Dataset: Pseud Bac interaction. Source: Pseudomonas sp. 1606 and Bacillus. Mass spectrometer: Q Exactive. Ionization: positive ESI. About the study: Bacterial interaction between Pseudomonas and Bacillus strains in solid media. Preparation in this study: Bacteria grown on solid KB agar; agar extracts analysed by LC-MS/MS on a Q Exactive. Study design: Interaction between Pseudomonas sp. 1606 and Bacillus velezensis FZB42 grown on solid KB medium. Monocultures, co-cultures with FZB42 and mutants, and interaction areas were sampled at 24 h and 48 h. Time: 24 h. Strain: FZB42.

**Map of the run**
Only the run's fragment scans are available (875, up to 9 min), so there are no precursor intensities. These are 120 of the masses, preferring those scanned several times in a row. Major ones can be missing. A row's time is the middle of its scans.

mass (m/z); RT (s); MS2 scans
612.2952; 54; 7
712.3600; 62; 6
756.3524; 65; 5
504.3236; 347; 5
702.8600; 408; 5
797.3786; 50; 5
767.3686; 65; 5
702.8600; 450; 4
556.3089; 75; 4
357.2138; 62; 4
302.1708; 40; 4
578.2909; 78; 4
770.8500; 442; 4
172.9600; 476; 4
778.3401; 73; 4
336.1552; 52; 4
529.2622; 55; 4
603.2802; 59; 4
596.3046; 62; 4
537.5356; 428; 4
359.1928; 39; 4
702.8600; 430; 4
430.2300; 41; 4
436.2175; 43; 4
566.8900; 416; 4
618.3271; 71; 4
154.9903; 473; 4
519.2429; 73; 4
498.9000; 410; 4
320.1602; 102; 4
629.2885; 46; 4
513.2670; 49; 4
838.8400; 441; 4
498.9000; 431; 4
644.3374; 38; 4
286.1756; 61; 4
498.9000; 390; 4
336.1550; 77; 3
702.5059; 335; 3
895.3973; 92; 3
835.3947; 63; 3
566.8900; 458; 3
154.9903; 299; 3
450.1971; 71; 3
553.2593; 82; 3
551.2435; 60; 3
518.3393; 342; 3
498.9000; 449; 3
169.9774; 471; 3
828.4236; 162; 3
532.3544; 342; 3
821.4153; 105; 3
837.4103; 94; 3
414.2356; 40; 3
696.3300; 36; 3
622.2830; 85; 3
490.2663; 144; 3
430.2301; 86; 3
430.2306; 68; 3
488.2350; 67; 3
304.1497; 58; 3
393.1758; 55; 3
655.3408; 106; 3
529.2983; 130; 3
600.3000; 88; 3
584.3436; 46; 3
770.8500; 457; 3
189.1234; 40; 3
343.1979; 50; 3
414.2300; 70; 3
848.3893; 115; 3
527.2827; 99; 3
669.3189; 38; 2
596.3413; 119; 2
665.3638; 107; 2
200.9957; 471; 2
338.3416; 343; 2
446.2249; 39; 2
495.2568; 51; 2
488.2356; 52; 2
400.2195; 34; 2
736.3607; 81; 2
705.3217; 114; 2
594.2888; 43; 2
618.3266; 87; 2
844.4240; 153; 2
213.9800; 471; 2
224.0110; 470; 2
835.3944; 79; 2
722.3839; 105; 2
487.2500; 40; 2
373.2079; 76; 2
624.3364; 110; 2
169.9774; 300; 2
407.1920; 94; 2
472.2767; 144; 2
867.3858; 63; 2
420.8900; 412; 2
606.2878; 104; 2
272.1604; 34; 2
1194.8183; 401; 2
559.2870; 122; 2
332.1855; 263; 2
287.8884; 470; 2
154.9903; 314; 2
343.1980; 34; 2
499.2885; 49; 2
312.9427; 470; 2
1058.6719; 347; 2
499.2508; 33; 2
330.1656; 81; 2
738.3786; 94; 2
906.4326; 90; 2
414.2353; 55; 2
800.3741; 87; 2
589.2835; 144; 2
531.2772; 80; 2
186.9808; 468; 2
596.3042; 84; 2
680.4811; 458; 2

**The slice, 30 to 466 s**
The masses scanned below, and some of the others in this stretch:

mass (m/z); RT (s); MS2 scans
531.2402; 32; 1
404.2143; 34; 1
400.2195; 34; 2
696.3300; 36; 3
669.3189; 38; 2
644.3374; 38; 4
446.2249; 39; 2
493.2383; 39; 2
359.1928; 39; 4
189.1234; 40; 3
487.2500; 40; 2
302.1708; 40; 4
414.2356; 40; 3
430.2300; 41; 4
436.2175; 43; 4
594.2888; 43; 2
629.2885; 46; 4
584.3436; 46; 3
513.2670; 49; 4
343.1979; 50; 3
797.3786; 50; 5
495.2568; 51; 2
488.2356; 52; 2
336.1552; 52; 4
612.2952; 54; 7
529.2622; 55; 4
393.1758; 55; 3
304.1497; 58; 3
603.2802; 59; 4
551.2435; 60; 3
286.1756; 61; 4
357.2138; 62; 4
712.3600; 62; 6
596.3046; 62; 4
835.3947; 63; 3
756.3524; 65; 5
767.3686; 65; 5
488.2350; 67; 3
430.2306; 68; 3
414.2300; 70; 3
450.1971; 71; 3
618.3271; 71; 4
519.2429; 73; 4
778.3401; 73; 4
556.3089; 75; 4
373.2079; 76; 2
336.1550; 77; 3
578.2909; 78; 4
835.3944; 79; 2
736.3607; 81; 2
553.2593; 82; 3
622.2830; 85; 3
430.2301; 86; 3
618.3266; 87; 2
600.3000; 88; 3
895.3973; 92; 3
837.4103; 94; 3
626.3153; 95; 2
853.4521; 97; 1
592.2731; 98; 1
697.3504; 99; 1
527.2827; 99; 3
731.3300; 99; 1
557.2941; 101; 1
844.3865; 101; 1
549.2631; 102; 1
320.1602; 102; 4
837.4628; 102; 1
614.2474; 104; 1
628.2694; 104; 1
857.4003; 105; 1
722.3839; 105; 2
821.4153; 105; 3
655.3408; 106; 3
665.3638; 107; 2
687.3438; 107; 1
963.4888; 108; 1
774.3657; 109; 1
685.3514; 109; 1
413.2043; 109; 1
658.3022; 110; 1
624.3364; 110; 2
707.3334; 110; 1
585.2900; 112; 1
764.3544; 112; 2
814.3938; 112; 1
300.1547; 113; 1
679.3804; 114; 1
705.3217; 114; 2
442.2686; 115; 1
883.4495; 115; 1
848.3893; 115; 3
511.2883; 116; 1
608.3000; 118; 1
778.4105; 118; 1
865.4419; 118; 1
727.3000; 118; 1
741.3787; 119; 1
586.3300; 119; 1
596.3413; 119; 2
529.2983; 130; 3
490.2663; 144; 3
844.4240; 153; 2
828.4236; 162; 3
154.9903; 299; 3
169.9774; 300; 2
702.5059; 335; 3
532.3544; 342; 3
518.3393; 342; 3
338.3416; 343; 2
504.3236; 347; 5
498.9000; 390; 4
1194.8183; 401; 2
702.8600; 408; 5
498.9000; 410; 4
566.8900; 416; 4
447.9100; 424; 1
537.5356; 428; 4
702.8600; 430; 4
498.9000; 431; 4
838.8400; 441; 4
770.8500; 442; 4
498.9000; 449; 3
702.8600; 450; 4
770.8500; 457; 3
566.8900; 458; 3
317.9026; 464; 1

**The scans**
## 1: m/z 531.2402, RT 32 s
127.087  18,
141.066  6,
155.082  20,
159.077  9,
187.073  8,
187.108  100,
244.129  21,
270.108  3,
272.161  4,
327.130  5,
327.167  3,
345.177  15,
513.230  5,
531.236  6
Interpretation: C21H35N6O10+; most likely C21H34N6O10 as [M+H]+. No structure assigned. Confidence 0.98. Class: Polypeptides.
Fragment ions: 531.236: C21H35N6O10+ precursor | 513.230: C21H33N6O9+ loss of H2O | 345.177: C14H25N4O6+ loss of C7H10N2O4 | 272.161: C12H22N3O4+ | 244.129: C10H18N3O4+ | 187.108: C8H15N2O3+ | 187.073: C8H7N6+ | 159.077: C6H11N2O3+ | 155.082: C7H11N2O2+ | 141.066: C6H9N2O2+ | 127.087: C6H11N2O+

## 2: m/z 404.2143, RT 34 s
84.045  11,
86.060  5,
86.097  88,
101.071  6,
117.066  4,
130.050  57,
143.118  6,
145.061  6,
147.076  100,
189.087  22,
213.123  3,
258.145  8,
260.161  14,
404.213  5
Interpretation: C16H30N5O7+; most likely C16H29N5O7 as [M+H]+. No structure assigned. Confidence 1.00. Class: Polypeptides.
Fragment ions: 404.213: C16H30N5O7+ precursor | 260.161: C11H22N3O4+ loss of C5H8N2O3 | 258.145: C11H20N3O4+ loss of C5H10N2O3 | 189.087: C7H13N2O4+ | 147.076: C5H11N2O3+ | 145.061: C5H9N2O3+ | 143.118: C7H15N2O+ | 130.050: C5H8NO3+ | 101.071: C4H9N2O+ | 86.097: C5H12N+ | 86.060: C4H8NO+ | 84.045: C4H6NO+
Chance of each structure for C16H29N5O7 [M+H]+: CC(C)CC(NC(=O)CNC(=O)C(N)CO)C(=O)NC(CCC(N)=O)C(=O)O (in silico) 0.16 | none of these 0.84

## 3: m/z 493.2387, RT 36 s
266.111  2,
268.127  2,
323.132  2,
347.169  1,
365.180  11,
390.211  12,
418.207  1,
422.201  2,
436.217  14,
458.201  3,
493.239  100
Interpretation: C20H34N6NaO7+; most likely C20H34N6O7 as [M+Na]+. No structure assigned. Confidence 0.92. Class: Polypeptides.
Fragment ions: 493.239: C20H34N6NaO7+ precursor | 436.217: C18H31N5NaO6+ loss of C2H3NO | 422.201: C17H29N5NaO6+ loss of C3H5NO | 418.207: C18H29N5NaO5+ loss of C2H5NO2 | 390.211: C17H29N5NaO4+ loss of C3H5NO3 | 365.180: C15H26N4NaO5+ loss of C5H8N2O2 | 268.127: C10H19N3NaO4+ | 266.111: C10H17N3NaO4+

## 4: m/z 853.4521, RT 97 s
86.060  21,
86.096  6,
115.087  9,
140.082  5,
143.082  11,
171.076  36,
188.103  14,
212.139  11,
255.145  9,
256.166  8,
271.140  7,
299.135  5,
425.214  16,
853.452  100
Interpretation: Tentative composition C36H61N12O12+. Confidence 0.63.
Fragment ions: 853.452: C36H61N12O12+ precursor | 299.135: C12H19N4O5+ | 271.140: C11H19N4O4+ | 256.166: C12H22N3O3+ | 255.145: C11H19N4O3+ | 212.139: C10H18N3O2+ | 188.103: C7H14N3O3+ | 171.076: C7H11N2O3+ | 143.082: C6H11N2O2+ | 140.082: C6H10N3O+ | 115.087: C5H11N2O+ | 86.096: C5H12N+ | 86.060: C4H8NO+

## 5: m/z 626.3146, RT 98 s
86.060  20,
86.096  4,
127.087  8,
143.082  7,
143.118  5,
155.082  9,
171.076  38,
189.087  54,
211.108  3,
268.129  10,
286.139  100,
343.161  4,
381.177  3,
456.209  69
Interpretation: C27H44N7O10+; most likely C27H43N7O10 as [M+H]+. No structure assigned. Confidence 0.86.
Fragment ions: 456.209: C19H30N5O8+ loss of C8H14N2O2 | 286.139: C12H20N3O5+ | 268.129: C12H18N3O4+ | 189.087: C7H13N2O4+ | 171.076: C7H11N2O3+ | 155.082: C7H11N2O2+ | 143.118: C7H15N2O+ | 143.082: C6H11N2O2+ | 127.087: C6H11N2O+ | 86.060: C4H8NO+

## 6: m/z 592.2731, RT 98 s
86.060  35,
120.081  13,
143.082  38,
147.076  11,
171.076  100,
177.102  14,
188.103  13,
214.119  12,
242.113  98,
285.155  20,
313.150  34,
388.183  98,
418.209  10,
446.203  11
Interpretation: C26H38N7O9+; most likely C26H37N7O9 as [M+H]+. No structure assigned. Confidence 0.82.
Fragment ions: 446.203: C21H28N5O6+ loss of C5H10N2O3 | 388.183: C15H26N5O7+ | 242.113: C10H16N3O4+ | 214.119: C9H16N3O3+ | 188.103: C7H14N3O3+ | 177.102: C10H13N2O+ | 171.076: C7H11N2O3+ | 147.076: C5H11N2O3+ | 143.082: C6H11N2O2+ | 120.081: C8H10N+ | 86.060: C4H8NO+
Chance of each structure for C26H37N7O9 [M+H]+: CC(NC(=O)CNC(=O)C1CC(O)CN1C(=O)C(Cc1ccccc1)NC(=O)CN)C(=O)NC(C)C(=O)NCC(=O)O (in silico) 0.15 | none of these 0.85

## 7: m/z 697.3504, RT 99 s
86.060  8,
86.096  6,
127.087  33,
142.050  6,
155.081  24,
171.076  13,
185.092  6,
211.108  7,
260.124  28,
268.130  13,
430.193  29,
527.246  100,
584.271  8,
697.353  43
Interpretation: C30H49N8O11+; most likely C30H48N8O11 as [M+H]+. No structure assigned. Confidence 0.81. Class: Polypeptides.
Fragment ions: 697.353: C30H49N8O11+ precursor | 584.271: C29H38N5O8+ | 527.246: C22H35N6O9+ loss of C8H14N2O2 | 430.193: C17H28N5O8+ | 268.130: C12H18N3O4+ | 260.124: C10H18N3O5+ | 211.108: C10H15N2O3+ | 185.092: C8H13N2O3+ | 171.076: C7H11N2O3+ | 155.081: C7H11N2O2+ | 142.050: C6H8NO3+ | 127.087: C6H11N2O+ | 86.096: C5H12N+ | 86.060: C4H8NO+

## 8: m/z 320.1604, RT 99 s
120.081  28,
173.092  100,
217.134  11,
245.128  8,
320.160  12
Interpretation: [M+H]+ of C16H21N3O4; probably Phe-Pro-Gly, NC(Cc1ccccc1)C(=O)N1CCCC1C(=O)NCC(=O)O or a near isomer. Confidence 0.81. Class: Carboxylic acids and derivatives.
Fragment ions: 320.160: C16H22N3O4+ precursor | 245.128: C14H17N2O2+ loss of C2H5NO2 | 217.134: C13H17N2O+ loss of C3H5NO3 | 173.092: C7H13N2O3+ loss of C9H9NO | 120.081: C8H10N+

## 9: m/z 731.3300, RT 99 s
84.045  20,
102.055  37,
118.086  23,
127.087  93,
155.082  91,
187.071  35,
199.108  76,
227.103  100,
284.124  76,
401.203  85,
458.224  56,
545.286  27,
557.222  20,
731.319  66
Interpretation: Tentative formulas, best first: C40H51N4O5S2+ 0.39. Low-mass fragments fit 155.082 C7H11N2O2+, 127.087 C6H11N2O+, 118.086 C5H12NO2+, 102.055 C4H8NO2+, 84.045 C4H6NO+. Often a marker: 84.045 (glutamate or glutamine fragment); isomers are possible.

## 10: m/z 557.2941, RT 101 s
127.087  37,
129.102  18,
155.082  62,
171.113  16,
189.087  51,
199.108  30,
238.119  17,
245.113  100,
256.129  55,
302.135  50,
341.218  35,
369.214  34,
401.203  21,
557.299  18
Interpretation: C24H41N6O9+; most likely C24H40N6O9 as [M+H]+. No structure assigned. Confidence 0.90. Class: Polypeptides. A better scan would help confirm this.
Fragment ions: 557.299: C24H41N6O9+ precursor | 401.203: C17H29N4O7+ loss of C7H12N2O2 | 302.135: C12H20N3O6+ | 256.129: C11H18N3O4+ | 245.113: C10H17N2O5+ | 238.119: C11H16N3O3+ | 199.108: C9H15N2O3+ | 189.087: C7H13N2O4+ | 171.113: C8H15N2O2+ | 155.082: C7H11N2O2+ | 129.102: C6H13N2O+ | 127.087: C6H11N2O+
Chance of each structure for C24H40N6O9 [M+H]+: CC(C)C(NC(=O)CN)C(=O)NC(C(=O)NCC(=O)N1CCCC1C(=O)NC(CCC(=O)O)C(=O)O)C(C)C (in silico) 0.12 | CC(C)C(N)C(=O)NCC(=O)NC(C(=O)NCC(=O)N1CCCC1C(=O)NC(CCC(=O)O)C(=O)O)C(C)C (in silico) 0.03 | none of these 0.85

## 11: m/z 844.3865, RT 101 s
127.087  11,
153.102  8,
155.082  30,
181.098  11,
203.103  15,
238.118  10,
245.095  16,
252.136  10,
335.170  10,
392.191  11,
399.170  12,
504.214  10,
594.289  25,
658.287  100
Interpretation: Low-mass fragments fit 155.082 C7H11N2O2+, 153.102 C8H13N2O+, 127.087 C6H11N2O+.

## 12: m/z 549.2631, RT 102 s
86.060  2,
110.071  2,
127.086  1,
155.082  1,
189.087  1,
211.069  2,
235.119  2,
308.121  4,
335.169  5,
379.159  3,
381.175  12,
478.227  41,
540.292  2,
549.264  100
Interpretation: C23H38N6NaO8+; most likely C23H38N6O8 as [M+Na]+. No structure assigned. Another ion of the same compound would help confirm this. Confidence 0.76.
Fragment ions: 549.264: C23H38N6NaO8+ precursor | 478.227: C20H33N5NaO7+ loss of C3H5NO | 381.175: C15H26N4NaO6+ loss of C8H12N2O2 | 379.159: C15H24N4NaO6+ loss of C8H14N2O2 | 86.060: C4H8NO+

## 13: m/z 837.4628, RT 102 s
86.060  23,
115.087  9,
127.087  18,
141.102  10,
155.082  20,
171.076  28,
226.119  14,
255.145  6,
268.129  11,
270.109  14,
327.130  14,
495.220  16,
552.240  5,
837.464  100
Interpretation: Low-mass fragments fit 171.076 C7H11N2O3+, 155.082 C7H11N2O2+, 141.102 C7H13N2O+, 127.087 C6H11N2O+, 115.087 C5H11N2O+, 86.060 C4H8NO+.

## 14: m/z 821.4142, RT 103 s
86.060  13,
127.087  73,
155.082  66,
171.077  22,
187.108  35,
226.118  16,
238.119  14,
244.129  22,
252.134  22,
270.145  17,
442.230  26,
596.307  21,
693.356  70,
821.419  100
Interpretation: C36H57N10O12+; most likely C36H56N10O12 as [M+H]+. No structure assigned. Confidence 0.78.
Fragment ions: 821.419: C36H57N10O12+ precursor | 693.356: C31H49N8O10+ loss of C5H8N2O2 | 270.145: C12H20N3O4+ | 252.134: C12H18N3O3+ | 244.129: C10H18N3O4+ | 238.119: C11H16N3O3+ | 226.118: C10H16N3O3+ | 187.108: C8H15N2O3+ | 171.077: C7H11N2O3+ | 155.082: C7H11N2O2+ | 127.087: C6H11N2O+ | 86.060: C4H8NO+
Chance of each structure for C36H56N10O12 [M+H]+: CC(N)C(=O)NCC(=O)N1CCCC1C(=O)N1CCCC1C(=O)NCC(=O)N1CCCC1C(=O)NC(C(=O)NCC(=O)N1CCCC1C(=O)NC(C)C(=O)O)C(C)O (in silico) 0.11 | none of these 0.89

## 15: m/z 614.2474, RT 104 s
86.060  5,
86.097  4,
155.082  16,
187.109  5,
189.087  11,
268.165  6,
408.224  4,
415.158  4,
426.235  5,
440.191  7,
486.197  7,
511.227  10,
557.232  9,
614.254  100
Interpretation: Low-mass fragments fit 155.082 C7H11N2O2+, 86.097 C5H12N+, 86.060 C4H8NO+. Often a marker: 86.097 (leucine or isoleucine immonium); isomers are possible.

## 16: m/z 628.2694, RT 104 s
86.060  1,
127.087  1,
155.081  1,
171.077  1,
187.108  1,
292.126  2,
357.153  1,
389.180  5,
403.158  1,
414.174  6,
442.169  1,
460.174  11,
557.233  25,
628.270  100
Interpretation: Tentative composition C27H39N7NaO9+. Confidence 0.61.
Fragment ions: 628.270: C27H39N7NaO9+ precursor | 557.233: C24H34N6NaO8+ loss of C3H5NO | 187.108: C8H15N2O3+ | 155.081: C7H11N2O2+ | 86.060: C4H8NO+
Chance of each structure for C27H39N7O9 [M+Na]+: CC(NC(=O)C1CCCN1C(=O)CNC(=O)C1CCCN1C(=O)C1CCCN1C(=O)CNC(=O)C1CCC(=O)N1)C(=O)O (in silico) 0.16 | none of these 0.84

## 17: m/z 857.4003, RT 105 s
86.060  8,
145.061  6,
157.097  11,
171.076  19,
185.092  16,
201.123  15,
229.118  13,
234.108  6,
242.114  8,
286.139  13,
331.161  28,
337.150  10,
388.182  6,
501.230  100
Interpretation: C35H57N10O15+; most likely C35H56N10O15 as [M+H]+. No structure assigned. Confidence 0.77.
Fragment ions: 242.114: C10H16N3O4+ | 234.108: C8H16N3O5+ | 229.118: C10H17N2O4+ | 201.123: C9H17N2O3+ | 185.092: C8H13N2O3+ | 171.076: C7H11N2O3+ | 157.097: C7H13N2O2+ | 145.061: C5H9N2O3+ | 86.060: C4H8NO+

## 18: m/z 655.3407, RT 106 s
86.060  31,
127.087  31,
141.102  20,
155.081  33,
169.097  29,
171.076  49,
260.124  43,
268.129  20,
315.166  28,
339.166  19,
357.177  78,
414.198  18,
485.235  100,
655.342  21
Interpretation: Tentative composition C28H47N8O10+. Confidence 0.55.
Fragment ions: 655.342: C28H47N8O10+ precursor | 485.235: C20H33N6O8+ loss of C8H14N2O2 | 414.198: C17H28N5O7+ | 268.129: C12H18N3O4+ | 260.124: C10H18N3O5+ | 171.076: C7H11N2O3+ | 169.097: C8H13N2O2+ | 155.081: C7H11N2O2+ | 141.102: C7H13N2O+ | 127.087: C6H11N2O+ | 86.060: C4H8NO+

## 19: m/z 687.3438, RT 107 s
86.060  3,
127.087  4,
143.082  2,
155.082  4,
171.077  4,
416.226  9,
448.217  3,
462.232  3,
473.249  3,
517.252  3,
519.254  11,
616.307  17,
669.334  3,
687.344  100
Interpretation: C30H48N8NaO9+; most likely C30H48N8O9 as [M+Na]+. No structure assigned. Confidence 0.78. Class: Polypeptides.
Fragment ions: 687.344: C30H48N8NaO9+ precursor | 669.334: C30H46N8NaO8+ loss of H2O | 616.307: C27H43N7NaO8+ loss of C3H5NO | 171.077: C7H11N2O3+ | 155.082: C7H11N2O2+ | 143.082: C6H11N2O2+ | 127.087: C6H11N2O+ | 86.060: C4H8NO+

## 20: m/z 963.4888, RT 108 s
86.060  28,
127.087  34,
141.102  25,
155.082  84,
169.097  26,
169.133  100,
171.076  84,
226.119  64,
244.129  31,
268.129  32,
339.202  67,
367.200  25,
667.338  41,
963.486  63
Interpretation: Tentative composition C42H67N12O14+. Confidence 0.53.
Fragment ions: 963.486: C42H67N12O14+ precursor | 367.200: C18H23N8O+ | 268.129: C12H18N3O4+ | 244.129: C10H18N3O4+ | 226.119: C10H16N3O3+ | 171.076: C7H11N2O3+ | 169.133: C9H17N2O+ | 169.097: C8H13N2O2+ | 155.082: C7H11N2O2+ | 141.102: C7H13N2O+ | 127.087: C6H11N2O+ | 86.060: C4H8NO+

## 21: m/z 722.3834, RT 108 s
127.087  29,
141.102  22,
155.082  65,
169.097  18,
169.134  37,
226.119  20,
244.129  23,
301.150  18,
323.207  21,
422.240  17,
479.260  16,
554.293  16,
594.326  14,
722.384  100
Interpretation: C32H52N9O10+; most likely C32H51N9O10 as [M+H]+. No structure assigned. Confidence 0.78.
Fragment ions: 722.384: C32H52N9O10+ precursor | 554.293: C24H40N7O8+ loss of C8H12N2O2 | 244.129: C10H18N3O4+ | 226.119: C10H16N3O3+ | 169.134: C9H17N2O+ | 169.097: C8H13N2O2+ | 155.082: C7H11N2O2+ | 141.102: C7H13N2O+ | 127.087: C6H11N2O+

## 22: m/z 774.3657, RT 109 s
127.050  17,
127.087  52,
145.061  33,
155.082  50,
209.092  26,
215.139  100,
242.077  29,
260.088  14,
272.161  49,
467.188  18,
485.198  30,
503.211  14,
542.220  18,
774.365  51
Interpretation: Low-mass fragments fit 155.082 C7H11N2O2+, 145.061 C5H9N2O3+, 127.087 C6H11N2O+, 127.050 C5H7N2O2+.

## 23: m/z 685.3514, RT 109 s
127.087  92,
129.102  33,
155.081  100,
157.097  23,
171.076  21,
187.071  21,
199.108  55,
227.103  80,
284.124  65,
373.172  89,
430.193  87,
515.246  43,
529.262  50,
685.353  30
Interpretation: Tentative composition C29H49N8O11+. Confidence 0.67.
Fragment ions: 685.353: C29H49N8O11+ precursor | 529.262: C22H37N6O9+ loss of C7H12N2O2 | 515.246: C21H35N6O9+ loss of C8H14N2O2 | 430.193: C17H28N5O8+ | 284.124: C12H18N3O5+ | 227.103: C10H15N2O4+ | 199.108: C9H15N2O3+ | 187.071: C7H11N2O4+ | 171.076: C7H11N2O3+ | 157.097: C7H13N2O2+ | 155.081: C7H11N2O2+ | 129.102: C6H13N2O+ | 127.087: C6H11N2O+

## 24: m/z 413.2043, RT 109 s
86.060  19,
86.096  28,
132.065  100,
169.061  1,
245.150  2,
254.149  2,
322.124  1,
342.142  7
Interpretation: C18H29N4O7+; most likely C18H28N4O7 as [M+H]+. No structure assigned. Confidence 0.76.
Fragment ions: 132.065: C5H10NO3+ | 86.096: C5H12N+ | 86.060: C4H8NO+

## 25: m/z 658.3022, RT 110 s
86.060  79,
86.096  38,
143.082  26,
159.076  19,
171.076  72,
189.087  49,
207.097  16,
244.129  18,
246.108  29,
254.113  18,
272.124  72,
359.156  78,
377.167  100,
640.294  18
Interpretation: Tentative composition C27H44N7O12+. The call may need more than this one scan. Confidence 0.53.
Fragment ions: 640.294: C27H42N7O11+ loss of H2O | 272.124: C11H18N3O5+ | 254.113: C11H16N3O4+ | 246.108: C9H16N3O5+ | 244.129: C10H18N3O4+ | 207.097: C7H15N2O5+ | 189.087: C7H13N2O4+ | 171.076: C7H11N2O3+ | 159.076: C6H11N2O3+ | 143.082: C6H11N2O2+ | 86.096: C5H12N+ | 86.060: C4H8NO+

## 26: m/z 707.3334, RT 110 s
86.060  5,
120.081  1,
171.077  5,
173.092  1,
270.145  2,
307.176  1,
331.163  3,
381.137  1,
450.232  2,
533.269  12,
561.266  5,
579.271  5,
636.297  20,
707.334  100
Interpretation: Tentative composition C29H48N8NaO11+. Confidence 0.82.
Fragment ions: 707.334: C29H48N8NaO11+ precursor | 173.092: C7H13N2O3+ | 171.077: C7H11N2O3+ | 120.081: C8H10N+ | 86.060: C4H8NO+

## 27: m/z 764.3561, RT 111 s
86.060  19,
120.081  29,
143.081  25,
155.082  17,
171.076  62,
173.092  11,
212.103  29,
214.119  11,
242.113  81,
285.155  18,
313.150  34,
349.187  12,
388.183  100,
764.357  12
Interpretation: Tentative composition C33H50N9O12+. Confidence 0.59.
Fragment ions: 764.357: C33H50N9O12+ precursor | 242.113: C10H16N3O4+ | 214.119: C9H16N3O3+ | 212.103: C9H14N3O3+ | 173.092: C7H13N2O3+ | 171.076: C7H11N2O3+ | 155.082: C7H11N2O2+ | 143.081: C6H11N2O2+ | 120.081: C8H10N+ | 86.060: C4H8NO+

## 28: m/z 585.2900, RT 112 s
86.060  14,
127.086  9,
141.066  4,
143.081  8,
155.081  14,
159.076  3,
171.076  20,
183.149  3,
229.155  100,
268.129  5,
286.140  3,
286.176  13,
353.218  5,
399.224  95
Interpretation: C25H41N6O10+; most likely C25H40N6O10 as [M+H]+. No structure assigned. Confidence 0.76. Class: Carboxylic acids and derivatives.
Fragment ions: 286.176: C13H24N3O4+ | 268.129: C12H18N3O4+ | 229.155: C11H21N2O3+ | 171.076: C7H11N2O3+ | 155.081: C7H11N2O2+ | 143.081: C6H11N2O2+ | 127.086: C6H11N2O+ | 86.060: C4H8NO+

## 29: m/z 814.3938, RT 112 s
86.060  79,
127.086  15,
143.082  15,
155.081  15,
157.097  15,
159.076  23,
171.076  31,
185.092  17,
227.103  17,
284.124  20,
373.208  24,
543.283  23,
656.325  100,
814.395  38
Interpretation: Low-mass fragments fit 171.076 C7H11N2O3+, 159.076 C6H11N2O3+, 157.097 C7H13N2O2+, 155.081 C7H11N2O2+, 143.082 C6H11N2O2+, 127.086 C6H11N2O+, 86.060 C4H8NO+.

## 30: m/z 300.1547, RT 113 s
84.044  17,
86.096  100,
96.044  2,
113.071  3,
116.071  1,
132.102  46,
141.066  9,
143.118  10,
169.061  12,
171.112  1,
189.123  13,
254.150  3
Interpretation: C13H22N3O5+; most likely C13H21N3O5 as [M+H]+. No structure assigned. Confidence 0.88. Class: Carboxylic acids and derivatives.
Fragment ions: 189.123: C8H17N2O3+ loss of C5H5NO2 | 169.061: C7H9N2O3+ loss of C6H13NO2 | 143.118: C7H15N2O+ loss of C6H7NO4 | 141.066: C6H9N2O2+ loss of C7H13NO3 | 132.102: C6H14NO2+ loss of C7H8N2O3 | 86.096: C5H12N+ | 84.044: C4H6NO+
Chance of each structure for C13H21N3O5 [M+H]+: CC(C)CC(NC(=O)CNC(=O)C1CCC(=O)N1)C(=O)O (in silico) 0.15 | none of these 0.85

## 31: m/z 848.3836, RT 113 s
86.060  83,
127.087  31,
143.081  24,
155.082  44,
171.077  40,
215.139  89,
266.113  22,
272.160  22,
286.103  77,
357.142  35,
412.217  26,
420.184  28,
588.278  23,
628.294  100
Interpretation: Low-mass fragments fit 171.077 C7H11N2O3+, 155.082 C7H11N2O2+, 143.081 C6H11N2O2+, 127.087 C6H11N2O+, 86.060 C4H8NO+.

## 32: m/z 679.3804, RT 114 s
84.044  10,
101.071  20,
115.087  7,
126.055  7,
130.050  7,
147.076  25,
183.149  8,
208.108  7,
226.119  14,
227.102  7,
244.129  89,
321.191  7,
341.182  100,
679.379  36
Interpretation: Tentative composition C31H51N8O9+. Confidence 0.68.
Fragment ions: 679.379: C31H51N8O9+ precursor | 244.129: C10H18N3O4+ | 227.102: C10H15N2O4+ | 226.119: C10H16N3O3+ | 208.108: C10H14N3O2+ | 183.149: C10H19N2O+ | 147.076: C5H11N2O3+ | 130.050: C5H8NO3+ | 126.055: C6H8NO2+ | 115.087: C5H11N2O+ | 101.071: C4H9N2O+ | 84.044: C4H6NO+

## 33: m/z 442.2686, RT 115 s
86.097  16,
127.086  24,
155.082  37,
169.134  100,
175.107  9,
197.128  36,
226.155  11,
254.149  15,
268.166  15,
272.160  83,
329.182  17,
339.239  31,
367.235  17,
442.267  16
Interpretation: Tentatively CCC(C)C(N)C(=O)N1CCCC1C(=O)NCC(=O)NC(C(=O)NCC(=O)O)C(C)C or a related isomer (C20H35N5O6, [M+H]+). Confidence 0.51. Class: Polypeptides.
Fragment ions: 442.267: C20H36N5O6+ precursor | 367.235: C18H31N4O4+ loss of C2H5NO2 | 339.239: C17H31N4O3+ loss of C3H5NO3 | 329.182: C14H25N4O5+ loss of C6H11NO | 272.160: C12H22N3O4+ loss of C8H14N2O2 | 268.166: C13H22N3O3+ loss of C7H14N2O3 | 254.149: C12H20N3O3+ loss of C8H16N2O3 | 226.155: C11H20N3O2+ | 197.128: C10H17N2O2+ | 175.107: C7H15N2O3+ | 169.134: C9H17N2O+ | 155.082: C7H11N2O2+ | 127.086: C6H11N2O+ | 86.097: C5H12N+

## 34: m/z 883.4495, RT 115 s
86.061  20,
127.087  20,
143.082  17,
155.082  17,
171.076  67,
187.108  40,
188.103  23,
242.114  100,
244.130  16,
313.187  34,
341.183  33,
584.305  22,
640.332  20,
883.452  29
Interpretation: Tentative composition C38H63N10O14+. Confidence 0.52.
Fragment ions: 883.452: C38H63N10O14+ precursor | 313.187: C14H25N4O4+ | 242.114: C10H16N3O4+ | 188.103: C7H14N3O3+ | 187.108: C8H15N2O3+ | 171.076: C7H11N2O3+ | 155.082: C7H11N2O2+ | 143.082: C6H11N2O2+ | 127.087: C6H11N2O+ | 86.061: C4H8NO+

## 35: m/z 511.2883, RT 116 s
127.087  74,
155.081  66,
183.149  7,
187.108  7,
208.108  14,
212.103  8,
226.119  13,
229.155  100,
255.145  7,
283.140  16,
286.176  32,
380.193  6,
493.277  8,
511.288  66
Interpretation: C23H39N6O7+; most likely C23H38N6O7 as [M+H]+. No structure assigned. Confidence 0.77.
Fragment ions: 511.288: C23H39N6O7+ precursor | 493.277: C23H37N6O6+ loss of H2O | 380.193: C17H26N5O5+ loss of C6H13NO2 | 286.176: C13H24N3O4+ | 283.140: C12H19N4O4+ | 255.145: C11H19N4O3+ | 229.155: C11H21N2O3+ | 226.119: C10H16N3O3+ | 212.103: C9H14N3O3+ | 208.108: C10H14N3O2+ | 187.108: C8H15N2O3+ | 183.149: C10H19N2O+ | 155.081: C7H11N2O2+ | 127.087: C6H11N2O+

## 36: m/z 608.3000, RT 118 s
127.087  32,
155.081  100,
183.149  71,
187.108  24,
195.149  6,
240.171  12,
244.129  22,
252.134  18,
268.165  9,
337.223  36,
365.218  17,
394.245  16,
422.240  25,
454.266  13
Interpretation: C25H43N7NaO9+; most likely C25H43N7O9 as [M+Na]+. No structure assigned. Another ion of the same compound would help confirm this. Confidence 0.89.
Fragment ions: 454.266: C21H36N5O6+ loss of C4H7N2NaO3 | 268.165: C13H22N3O3+ | 252.134: C12H18N3O3+ | 240.171: C12H22N3O2+ | 195.149: C11H19N2O+ | 187.108: C8H15N2O3+ | 183.149: C10H19N2O+ | 155.081: C7H11N2O2+ | 127.087: C6H11N2O+

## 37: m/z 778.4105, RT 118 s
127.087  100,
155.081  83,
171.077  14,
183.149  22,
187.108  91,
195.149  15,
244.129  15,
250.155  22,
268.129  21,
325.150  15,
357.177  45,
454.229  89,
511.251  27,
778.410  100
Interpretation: C35H56N9O11+; most likely C35H55N9O11 as [M+H]+. No structure assigned. Confidence 0.86. Class: Polypeptides.
Fragment ions: 778.410: C35H56N9O11+ precursor | 511.251: C22H35N6O8+ | 268.129: C12H18N3O4+ | 250.155: C13H20N3O2+ | 244.129: C10H18N3O4+ | 195.149: C11H19N2O+ | 187.108: C8H15N2O3+ | 183.149: C10H19N2O+ | 171.077: C7H11N2O3+ | 155.081: C7H11N2O2+ | 127.087: C6H11N2O+
Chance of each structure for C35H55N9O11 [M+H]+: CC(C)CC(NC(=O)C1CCCN1C(=O)CN)C(=O)NCC(=O)N1CCCC1C(=O)N1CC(O)CC1C(=O)NCC(=O)N1CCCC1C(=O)NC(C)C(=O)O (in silico) 0.11 | none of these 0.89

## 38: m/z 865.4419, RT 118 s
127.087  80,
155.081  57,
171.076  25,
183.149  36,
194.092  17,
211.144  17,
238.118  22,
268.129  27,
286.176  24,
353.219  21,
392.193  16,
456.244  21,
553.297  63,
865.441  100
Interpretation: Tentative composition C38H61N10O13+. Confidence 0.56.
Fragment ions: 865.441: C38H61N10O13+ precursor | 286.176: C13H24N3O4+ | 268.129: C12H18N3O4+ | 238.118: C11H16N3O3+ | 211.144: C11H19N2O2+ | 194.092: C9H12N3O2+ | 183.149: C10H19N2O+ | 171.076: C7H11N2O3+ | 155.081: C7H11N2O2+ | 127.087: C6H11N2O+

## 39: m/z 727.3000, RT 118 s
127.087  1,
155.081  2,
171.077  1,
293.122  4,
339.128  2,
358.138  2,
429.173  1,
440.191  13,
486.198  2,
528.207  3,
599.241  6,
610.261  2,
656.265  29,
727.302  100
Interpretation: C31H44N8NaO11+; most likely C31H44N8O11 as [M+Na]+. No structure assigned. Confidence 0.71.
Fragment ions: 727.302: C31H44N8NaO11+ precursor | 656.265: C28H39N7NaO10+ loss of C3H5NO | 155.081: C7H11N2O2+

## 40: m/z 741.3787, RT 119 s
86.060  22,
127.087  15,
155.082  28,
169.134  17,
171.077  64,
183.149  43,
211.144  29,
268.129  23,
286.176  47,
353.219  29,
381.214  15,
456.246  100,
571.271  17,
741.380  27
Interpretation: Tentative composition C32H53N8O12+. Another ion of the same compound would help confirm this. Confidence 0.54.
Fragment ions: 741.380: C32H53N8O12+ precursor | 571.271: C24H39N6O10+ loss of C8H14N2O2 | 286.176: C13H24N3O4+ | 268.129: C12H18N3O4+ | 211.144: C11H19N2O2+ | 183.149: C10H19N2O+ | 171.077: C7H11N2O3+ | 169.134: C9H17N2O+ | 155.082: C7H11N2O2+ | 127.087: C6H11N2O+ | 86.060: C4H8NO+

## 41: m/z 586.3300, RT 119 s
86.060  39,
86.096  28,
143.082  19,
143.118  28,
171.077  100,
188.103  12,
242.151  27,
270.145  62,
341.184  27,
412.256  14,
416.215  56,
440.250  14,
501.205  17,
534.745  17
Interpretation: Low-mass fragments fit 171.077 C7H11N2O3+, 143.118 C7H15N2O+, 143.082 C6H11N2O2+, 86.096 C5H12N+, 86.060 C4H8NO+. Often a marker: 86.096 (leucine or isoleucine immonium); isomers are possible.

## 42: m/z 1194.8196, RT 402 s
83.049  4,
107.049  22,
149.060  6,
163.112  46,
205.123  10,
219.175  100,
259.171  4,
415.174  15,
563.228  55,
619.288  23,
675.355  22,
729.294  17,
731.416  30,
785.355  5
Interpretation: Tentative composition C73H112NO12+. Confidence 0.69.
Fragment ions: 785.355: C45H53O12+ | 731.416: C44H59O9+ | 729.294: C41H45O12+ | 415.174: C23H27O7+ | 219.175: C15H23O+ | 205.123: C13H17O2+ | 163.112: C11H15O+ | 149.060: C9H9O2+ | 107.049: C7H7O+

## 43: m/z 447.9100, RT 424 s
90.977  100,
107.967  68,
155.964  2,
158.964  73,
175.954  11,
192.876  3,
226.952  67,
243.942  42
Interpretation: Likely inorganic or metal-containing ion. Confidence 0.80.

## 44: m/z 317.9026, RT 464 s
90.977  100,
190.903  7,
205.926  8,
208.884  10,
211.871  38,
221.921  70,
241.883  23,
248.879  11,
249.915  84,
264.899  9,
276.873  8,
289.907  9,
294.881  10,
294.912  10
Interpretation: Likely inorganic or metal-containing ion. Confidence 0.80.

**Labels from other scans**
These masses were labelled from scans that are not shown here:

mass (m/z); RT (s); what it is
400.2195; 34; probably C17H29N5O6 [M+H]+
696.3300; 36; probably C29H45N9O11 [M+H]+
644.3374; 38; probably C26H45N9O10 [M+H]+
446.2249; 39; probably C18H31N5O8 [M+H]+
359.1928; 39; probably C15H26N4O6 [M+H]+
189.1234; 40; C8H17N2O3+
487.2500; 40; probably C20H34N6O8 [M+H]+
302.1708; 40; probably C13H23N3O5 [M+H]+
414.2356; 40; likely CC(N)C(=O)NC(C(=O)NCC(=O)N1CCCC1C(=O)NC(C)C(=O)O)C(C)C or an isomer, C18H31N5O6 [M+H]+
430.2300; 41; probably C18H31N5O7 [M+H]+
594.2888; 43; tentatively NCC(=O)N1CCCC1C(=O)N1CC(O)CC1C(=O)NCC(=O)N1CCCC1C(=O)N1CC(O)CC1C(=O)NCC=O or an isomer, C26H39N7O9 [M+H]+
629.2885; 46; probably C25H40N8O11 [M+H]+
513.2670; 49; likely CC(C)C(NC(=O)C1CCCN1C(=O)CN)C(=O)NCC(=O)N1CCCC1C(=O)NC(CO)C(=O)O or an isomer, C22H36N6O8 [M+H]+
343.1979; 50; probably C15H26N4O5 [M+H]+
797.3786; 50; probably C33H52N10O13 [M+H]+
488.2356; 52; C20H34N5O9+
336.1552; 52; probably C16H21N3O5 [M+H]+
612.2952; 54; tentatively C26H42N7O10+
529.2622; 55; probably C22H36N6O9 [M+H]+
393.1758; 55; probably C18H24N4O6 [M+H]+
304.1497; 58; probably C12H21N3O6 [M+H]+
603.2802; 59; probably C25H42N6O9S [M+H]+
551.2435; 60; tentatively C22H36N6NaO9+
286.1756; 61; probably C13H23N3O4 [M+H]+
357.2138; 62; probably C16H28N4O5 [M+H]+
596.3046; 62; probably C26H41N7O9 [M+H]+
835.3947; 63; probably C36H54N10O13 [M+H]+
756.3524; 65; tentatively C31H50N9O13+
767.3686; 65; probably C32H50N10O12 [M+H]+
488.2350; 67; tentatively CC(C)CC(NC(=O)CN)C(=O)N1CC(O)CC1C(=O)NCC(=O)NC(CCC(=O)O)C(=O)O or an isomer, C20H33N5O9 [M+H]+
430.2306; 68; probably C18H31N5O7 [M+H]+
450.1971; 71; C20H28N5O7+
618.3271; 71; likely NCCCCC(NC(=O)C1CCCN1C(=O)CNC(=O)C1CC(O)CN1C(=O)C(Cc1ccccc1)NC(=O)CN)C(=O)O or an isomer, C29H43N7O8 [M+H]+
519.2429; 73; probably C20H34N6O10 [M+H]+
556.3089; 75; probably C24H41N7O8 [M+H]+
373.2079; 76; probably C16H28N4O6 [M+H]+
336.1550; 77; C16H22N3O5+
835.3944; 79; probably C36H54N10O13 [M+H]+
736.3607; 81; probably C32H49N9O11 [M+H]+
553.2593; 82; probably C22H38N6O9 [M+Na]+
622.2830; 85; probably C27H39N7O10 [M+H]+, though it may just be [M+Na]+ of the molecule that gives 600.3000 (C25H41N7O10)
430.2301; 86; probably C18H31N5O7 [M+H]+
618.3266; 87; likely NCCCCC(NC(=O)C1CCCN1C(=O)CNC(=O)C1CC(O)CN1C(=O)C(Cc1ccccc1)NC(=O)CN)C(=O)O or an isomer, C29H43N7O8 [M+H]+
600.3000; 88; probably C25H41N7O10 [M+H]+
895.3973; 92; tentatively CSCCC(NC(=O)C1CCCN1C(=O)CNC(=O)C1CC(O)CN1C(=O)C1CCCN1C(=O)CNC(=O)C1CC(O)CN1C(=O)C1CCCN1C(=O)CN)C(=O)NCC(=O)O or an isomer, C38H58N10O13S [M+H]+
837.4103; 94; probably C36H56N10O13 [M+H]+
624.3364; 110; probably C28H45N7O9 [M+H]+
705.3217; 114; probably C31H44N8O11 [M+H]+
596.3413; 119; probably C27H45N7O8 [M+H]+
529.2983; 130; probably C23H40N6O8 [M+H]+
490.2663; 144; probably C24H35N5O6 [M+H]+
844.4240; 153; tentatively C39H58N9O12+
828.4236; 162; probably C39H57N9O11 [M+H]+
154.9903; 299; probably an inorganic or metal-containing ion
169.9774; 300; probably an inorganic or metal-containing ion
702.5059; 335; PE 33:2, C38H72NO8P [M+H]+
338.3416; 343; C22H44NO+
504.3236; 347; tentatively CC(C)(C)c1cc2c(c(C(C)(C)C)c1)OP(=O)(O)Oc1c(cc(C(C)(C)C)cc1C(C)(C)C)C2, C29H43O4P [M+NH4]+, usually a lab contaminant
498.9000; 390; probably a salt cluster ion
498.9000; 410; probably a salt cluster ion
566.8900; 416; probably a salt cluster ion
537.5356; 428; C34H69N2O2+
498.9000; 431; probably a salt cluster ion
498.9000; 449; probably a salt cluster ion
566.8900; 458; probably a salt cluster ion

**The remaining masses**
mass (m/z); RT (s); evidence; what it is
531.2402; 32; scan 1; probably C21H34N6O10 [M+H]+
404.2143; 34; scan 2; probably C16H29N5O7 [M+H]+
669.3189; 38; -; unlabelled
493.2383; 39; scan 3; probably C20H34N6O7 [M+Na]+
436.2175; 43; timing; probably [M+Na]+ of the molecule that gives 414.2356 (C18H31N5O6)
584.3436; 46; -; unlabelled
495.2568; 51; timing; probably [M+H-H2O]+ of the molecule that gives 513.2670 (C22H36N6O8)
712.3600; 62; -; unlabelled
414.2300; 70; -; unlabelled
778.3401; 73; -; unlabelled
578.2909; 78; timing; probably [M+Na]+ of the molecule that gives 556.3089 (C24H41N7O8)
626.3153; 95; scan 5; probably C27H43N7O10 [M+H]+
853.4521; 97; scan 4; tentatively C36H61N12O12+
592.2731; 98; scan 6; probably C26H37N7O9 [M+H]+
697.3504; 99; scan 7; probably C30H48N8O11 [M+H]+
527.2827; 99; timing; probably [M+H]+ of the molecule that gives 549.2631 (C23H38N6O8)
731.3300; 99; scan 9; unlabelled
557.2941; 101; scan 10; probably C24H40N6O9 [M+H]+
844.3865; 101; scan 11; unlabelled
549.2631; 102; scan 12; probably C23H38N6O8 [M+Na]+
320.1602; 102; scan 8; likely Phe-Pro-Gly or an isomer, C16H21N3O4 [M+H]+
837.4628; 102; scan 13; unlabelled
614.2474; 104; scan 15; unlabelled
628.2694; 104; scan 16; tentatively C27H39N7NaO9+
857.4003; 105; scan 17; probably C35H56N10O15 [M+H]+
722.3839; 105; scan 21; probably C32H51N9O10 [M+H]+
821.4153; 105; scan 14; probably C36H56N10O12 [M+H]+
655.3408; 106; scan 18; tentatively C28H47N8O10+
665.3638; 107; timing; probably [M+H]+ of the molecule that gives 687.3438 (C30H48N8O9)
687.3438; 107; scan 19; probably C30H48N8O9 [M+Na]+
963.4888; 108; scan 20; tentatively C42H67N12O14+
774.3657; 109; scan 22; unlabelled
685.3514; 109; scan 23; tentatively C29H49N8O11+
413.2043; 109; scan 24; probably C18H28N4O7 [M+H]+
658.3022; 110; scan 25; tentatively C27H44N7O12+
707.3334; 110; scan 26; tentatively C29H48N8NaO11+
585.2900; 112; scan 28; probably C25H40N6O10 [M+H]+
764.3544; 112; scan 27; tentatively C33H50N9O12+
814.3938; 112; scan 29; unlabelled
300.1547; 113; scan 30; probably C13H21N3O5 [M+H]+
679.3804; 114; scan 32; tentatively C31H51N8O9+
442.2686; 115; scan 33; tentatively CCC(C)C(N)C(=O)N1CCCC1C(=O)NCC(=O)NC(C(=O)NCC(=O)O)C(C)C or an isomer, C20H35N5O6 [M+H]+
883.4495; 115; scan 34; tentatively C38H63N10O14+
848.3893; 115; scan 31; unlabelled
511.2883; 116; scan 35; probably C23H38N6O7 [M+H]+
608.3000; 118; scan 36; probably C25H43N7O9 [M+Na]+
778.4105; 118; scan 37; probably C35H55N9O11 [M+H]+
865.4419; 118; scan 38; tentatively C38H61N10O13+
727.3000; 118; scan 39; probably C31H44N8O11 [M+Na]+
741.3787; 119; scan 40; tentatively C32H53N8O12+
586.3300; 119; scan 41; unlabelled
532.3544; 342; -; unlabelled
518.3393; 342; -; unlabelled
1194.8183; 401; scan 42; tentatively C73H112NO12+
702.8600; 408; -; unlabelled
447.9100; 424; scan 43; probably an inorganic or metal-containing ion
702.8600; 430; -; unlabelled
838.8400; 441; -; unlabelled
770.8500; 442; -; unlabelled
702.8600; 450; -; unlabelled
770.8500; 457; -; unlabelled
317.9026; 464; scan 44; probably an inorganic or metal-containing ion

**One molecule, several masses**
- At 40 s, 2 masses probably come from one molecule, likely CC(N)C(=O)NC(C(=O)NCC(=O)N1CCCC1C(=O)NC(C)C(=O)O)C(C)C or an isomer (C18H31N5O6): 414.2356 [M+H]+ and 436.2175 [M+Na]+.
- At 49 s, 2 masses probably come from one molecule, likely CC(C)C(NC(=O)C1CCCN1C(=O)CN)C(=O)NCC(=O)N1CCCC1C(=O)NC(CO)C(=O)O or an isomer (C22H36N6O8): 513.2670 [M+H]+ and 495.2568 [M+H-H2O]+.
- At 75 s, 2 masses probably come from one molecule, C24H41N7O8: 556.3089 [M+H]+ and 578.2909 [M+Na]+.
- At 102 s, 2 masses probably come from one molecule, C23H38N6O8: 549.2631 [M+Na]+ and 527.2827 [M+H]+.
- At 107 s, 2 masses probably come from one molecule, C30H48N8O9: 687.3438 [M+Na]+ and 665.3638 [M+H]+.